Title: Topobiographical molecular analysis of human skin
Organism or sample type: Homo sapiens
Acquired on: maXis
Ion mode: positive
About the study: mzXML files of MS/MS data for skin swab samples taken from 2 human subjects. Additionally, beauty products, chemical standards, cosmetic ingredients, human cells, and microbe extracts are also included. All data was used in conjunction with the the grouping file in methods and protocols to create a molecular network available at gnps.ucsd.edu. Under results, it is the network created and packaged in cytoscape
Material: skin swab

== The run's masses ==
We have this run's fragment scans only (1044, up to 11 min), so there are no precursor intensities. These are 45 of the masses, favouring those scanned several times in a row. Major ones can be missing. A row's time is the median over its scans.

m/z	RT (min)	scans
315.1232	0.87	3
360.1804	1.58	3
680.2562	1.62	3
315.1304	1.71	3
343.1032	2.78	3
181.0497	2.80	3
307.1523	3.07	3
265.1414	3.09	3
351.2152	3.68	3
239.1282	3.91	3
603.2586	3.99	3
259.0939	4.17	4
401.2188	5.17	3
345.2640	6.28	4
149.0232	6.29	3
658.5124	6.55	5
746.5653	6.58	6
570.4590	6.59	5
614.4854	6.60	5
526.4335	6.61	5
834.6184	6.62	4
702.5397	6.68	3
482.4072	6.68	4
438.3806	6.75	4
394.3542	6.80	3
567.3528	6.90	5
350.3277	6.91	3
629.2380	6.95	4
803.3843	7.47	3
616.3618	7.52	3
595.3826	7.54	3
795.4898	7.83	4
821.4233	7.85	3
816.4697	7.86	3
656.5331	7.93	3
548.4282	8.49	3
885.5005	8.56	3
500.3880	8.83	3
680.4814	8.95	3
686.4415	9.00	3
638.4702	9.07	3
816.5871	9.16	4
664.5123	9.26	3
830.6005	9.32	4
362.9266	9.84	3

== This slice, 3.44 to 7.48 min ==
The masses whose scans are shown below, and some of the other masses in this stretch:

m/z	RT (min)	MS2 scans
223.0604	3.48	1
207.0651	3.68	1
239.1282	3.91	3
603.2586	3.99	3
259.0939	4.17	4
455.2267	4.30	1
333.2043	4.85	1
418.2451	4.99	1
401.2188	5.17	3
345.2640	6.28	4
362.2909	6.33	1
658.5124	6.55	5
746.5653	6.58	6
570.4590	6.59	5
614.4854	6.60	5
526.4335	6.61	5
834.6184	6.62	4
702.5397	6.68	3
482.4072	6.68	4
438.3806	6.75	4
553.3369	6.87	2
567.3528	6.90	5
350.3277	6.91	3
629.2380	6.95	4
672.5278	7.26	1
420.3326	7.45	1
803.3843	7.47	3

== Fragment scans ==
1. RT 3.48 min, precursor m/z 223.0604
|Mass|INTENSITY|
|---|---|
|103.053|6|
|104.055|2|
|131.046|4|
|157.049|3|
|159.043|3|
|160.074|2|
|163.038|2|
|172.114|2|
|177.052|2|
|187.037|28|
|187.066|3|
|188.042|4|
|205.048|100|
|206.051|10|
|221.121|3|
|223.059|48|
C11H11O5+; most likely C11H10O5 as [M+H]+. No structure assigned. (p = 0.95).
Annotated peaks:
  223.059 C11H11O5+ precursor
  205.048 C11H9O4+ (H2O lost)
  187.037 C11H7O3+ (2 H2O lost)
  103.053 C8H7+
Ranked candidates for C11H10O5 [M+H]+:
  Ochratoxin beta, CC1Cc2ccc(C(=O)O)c(O)c2C(=O)O1 (0.12)
  2-Succinylbenzoate, O=C(O)CCC(=O)c1ccccc1C(=O)O (0.06)
  CC1(O)Cc2c(C(=O)O)ccc(C(=O)O)c21 (0.04)
  2-hydroxy-4-prop-2-enylbenzene-1,3-dicarboxylic acid, C=CCc1ccc(C(=O)O)c(O)c1C(=O)O (0.03)
  5-hydroxy-2,3-dihydro-1H-indene-4,6-dicarboxylic acid, O=C(O)c1cc2c(c(C(=O)O)c1O)CCC2 (0.03)
  not listed (0.72)

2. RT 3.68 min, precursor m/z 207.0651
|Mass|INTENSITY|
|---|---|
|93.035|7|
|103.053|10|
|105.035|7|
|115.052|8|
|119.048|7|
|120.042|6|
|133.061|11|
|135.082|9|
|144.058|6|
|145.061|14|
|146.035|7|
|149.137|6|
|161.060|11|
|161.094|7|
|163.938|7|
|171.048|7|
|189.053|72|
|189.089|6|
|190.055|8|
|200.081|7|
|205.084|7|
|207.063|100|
Composition C11H11O4+; not identified further. (p = 0.97).
Annotated peaks:
  207.063 C11H11O4+ precursor
  189.053 C11H9O3+ (H2O lost)
  161.060 C10H9O2+ (CH2O2 lost)
  119.048 C8H7O+ (C3H4O3 lost)
  103.053 C8H7+

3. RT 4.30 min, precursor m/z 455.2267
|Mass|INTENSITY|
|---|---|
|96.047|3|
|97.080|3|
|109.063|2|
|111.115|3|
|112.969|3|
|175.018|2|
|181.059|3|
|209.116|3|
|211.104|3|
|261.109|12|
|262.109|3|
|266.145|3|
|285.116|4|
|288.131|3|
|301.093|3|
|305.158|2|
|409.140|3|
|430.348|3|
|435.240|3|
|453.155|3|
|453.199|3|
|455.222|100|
Ion formula probably C21H36NaO9+.
Annotated peaks:
  455.222 C21H36NaO9+ precursor
  301.093 C13H17O8+
  285.116 C10H21O9+
  261.109 C13H18NaO4+
  111.115 C8H15+

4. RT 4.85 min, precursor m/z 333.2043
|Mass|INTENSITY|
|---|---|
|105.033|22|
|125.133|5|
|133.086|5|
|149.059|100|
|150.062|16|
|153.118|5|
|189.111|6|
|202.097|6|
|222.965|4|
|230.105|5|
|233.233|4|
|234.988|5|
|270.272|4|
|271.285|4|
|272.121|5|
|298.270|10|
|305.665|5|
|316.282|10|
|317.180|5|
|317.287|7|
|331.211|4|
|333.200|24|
Composition C18H30NaO4+; not identified further. This ion alone may not settle the call. (p = 0.96).
Annotated peaks:
  333.200 C18H30NaO4+ precursor
  189.111 C9H17O4+
  149.059 C9H9O2+
  125.133 C9H17+
  105.033 C7H5O+

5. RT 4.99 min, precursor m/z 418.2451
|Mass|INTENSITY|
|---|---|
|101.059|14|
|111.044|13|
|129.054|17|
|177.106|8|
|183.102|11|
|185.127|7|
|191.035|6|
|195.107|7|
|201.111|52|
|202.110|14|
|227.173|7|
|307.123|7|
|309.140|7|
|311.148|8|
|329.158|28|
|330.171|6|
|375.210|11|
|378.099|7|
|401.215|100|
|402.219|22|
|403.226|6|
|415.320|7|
Composition C20H36NO8+; not identified further. (p = 1.00).
Annotated peaks:
  401.215 C20H33O8+ (NH3 lost)
  330.171 C19H24NO4+
  329.158 C16H25O7+ (C4H11NO lost)
  201.111 C10H17O4+
  183.102 C10H15O3+
  129.054 C6H9O3+
  111.044 C6H7O2+
  101.059 C5H9O2+

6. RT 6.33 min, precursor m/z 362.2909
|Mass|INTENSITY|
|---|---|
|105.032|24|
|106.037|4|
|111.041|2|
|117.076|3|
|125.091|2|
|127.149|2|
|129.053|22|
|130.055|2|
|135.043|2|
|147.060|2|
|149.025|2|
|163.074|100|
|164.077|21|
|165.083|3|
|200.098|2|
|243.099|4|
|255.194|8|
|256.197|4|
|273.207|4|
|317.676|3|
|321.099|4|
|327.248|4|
C19H40NO5+; most likely C19H36O5 as [M+NH4]+. No structure assigned. (p = 0.95). Class: Fatty Acyls.
Annotated peaks:
  327.248 C19H35O4+ (H2O + NH3 lost)
  163.074 C10H11O2+
  129.053 C6H9O3+
  105.032 C7H5O+

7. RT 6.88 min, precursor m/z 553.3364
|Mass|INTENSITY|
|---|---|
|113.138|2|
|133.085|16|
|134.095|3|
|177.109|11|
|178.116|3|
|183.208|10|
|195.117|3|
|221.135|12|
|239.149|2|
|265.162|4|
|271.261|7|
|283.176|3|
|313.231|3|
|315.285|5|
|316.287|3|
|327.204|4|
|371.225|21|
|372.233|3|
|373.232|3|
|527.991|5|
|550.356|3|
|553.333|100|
C28H50NaO9+; most likely C28H50O9 as [M+Na]+. No structure assigned. (p = 0.92). Class: Fatty Acyls. This ion alone may not settle the call.
Annotated peaks:
  373.232 C21H34NaO4+
  371.225 C16H35O9+
  315.285 C19H39O3+
  313.231 C16H34NaO4+
  283.176 C12H27O7+
  271.261 C17H35O2+
  265.162 C12H25O6+
  239.149 C10H23O6+
  221.135 C10H21O5+
  195.117 C15H15+
  183.208 C13H27+
  133.085 C6H13O3+

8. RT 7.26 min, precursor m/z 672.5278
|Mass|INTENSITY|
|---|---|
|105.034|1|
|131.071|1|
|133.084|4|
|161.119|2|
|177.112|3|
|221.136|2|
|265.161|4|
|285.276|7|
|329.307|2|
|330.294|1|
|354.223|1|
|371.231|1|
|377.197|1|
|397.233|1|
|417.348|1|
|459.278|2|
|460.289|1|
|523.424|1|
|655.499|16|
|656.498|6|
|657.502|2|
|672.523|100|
Composition C34H74NO11+; not identified further. (p = 0.97). Class: Organooxygen compounds.
Annotated peaks:
  672.523 C34H74NO11+ precursor
  656.498 C33H70NO11+ (CH4 lost)
  655.499 C34H71O11+ (NH3 lost)
  459.278 C20H43O11+
  285.276 C18H37O2+
  265.161 C12H25O6+
  221.136 C10H21O5+
  177.112 C8H17O4+
  133.084 C6H13O3+
  131.071 C6H11O3+
  105.034 C7H5O+

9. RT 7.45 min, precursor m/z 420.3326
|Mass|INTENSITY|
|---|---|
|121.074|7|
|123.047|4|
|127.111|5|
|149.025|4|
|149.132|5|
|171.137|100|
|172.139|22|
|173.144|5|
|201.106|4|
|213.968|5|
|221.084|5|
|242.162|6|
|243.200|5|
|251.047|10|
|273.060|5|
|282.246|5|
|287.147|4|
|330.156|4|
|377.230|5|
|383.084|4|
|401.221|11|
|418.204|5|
Composition C22H46NO6+; not identified further. This ion alone may not settle the call. (p = 0.91).
Annotated peaks:
  171.137 C10H19O2+
  149.132 C11H17+
  127.111 C8H15O+

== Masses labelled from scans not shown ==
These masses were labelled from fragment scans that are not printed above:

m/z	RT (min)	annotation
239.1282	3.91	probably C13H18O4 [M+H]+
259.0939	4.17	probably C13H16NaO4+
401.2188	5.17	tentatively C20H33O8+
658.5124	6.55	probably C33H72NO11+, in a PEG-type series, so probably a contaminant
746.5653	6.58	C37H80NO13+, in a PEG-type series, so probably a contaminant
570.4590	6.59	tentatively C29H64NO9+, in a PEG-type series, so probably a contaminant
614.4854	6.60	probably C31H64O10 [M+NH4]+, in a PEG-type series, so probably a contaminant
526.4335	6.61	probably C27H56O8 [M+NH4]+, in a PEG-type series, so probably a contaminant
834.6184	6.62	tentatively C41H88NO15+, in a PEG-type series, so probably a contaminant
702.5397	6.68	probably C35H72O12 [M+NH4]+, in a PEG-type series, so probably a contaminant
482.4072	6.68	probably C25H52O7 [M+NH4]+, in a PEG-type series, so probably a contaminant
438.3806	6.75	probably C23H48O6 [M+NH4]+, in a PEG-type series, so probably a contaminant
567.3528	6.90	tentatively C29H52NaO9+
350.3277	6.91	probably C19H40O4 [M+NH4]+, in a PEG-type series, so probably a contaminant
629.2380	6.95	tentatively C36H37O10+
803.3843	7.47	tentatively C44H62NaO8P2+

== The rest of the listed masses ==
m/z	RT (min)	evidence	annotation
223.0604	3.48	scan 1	probably C11H10O5 [M+H]+
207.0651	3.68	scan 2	C11H11O4+
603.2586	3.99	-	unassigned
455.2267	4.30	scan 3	tentatively C21H36NaO9+
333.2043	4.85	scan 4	probably C18H30NaO4+
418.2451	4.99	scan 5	C20H36NO8+
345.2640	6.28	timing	probably [M+H]+ of the molecule that gives 362.2909 (C19H36O5)
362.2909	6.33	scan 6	probably C19H36O5 [M+NH4]+
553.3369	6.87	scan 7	probably C28H50O9 [M+Na]+
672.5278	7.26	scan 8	C34H74NO11+
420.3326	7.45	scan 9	probably C22H46NO6+

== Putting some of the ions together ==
- At 6.33 min, 2 masses probably come from one molecule, C19H36O5: 362.2909 [M+NH4]+ and 345.2640 [M+H]+.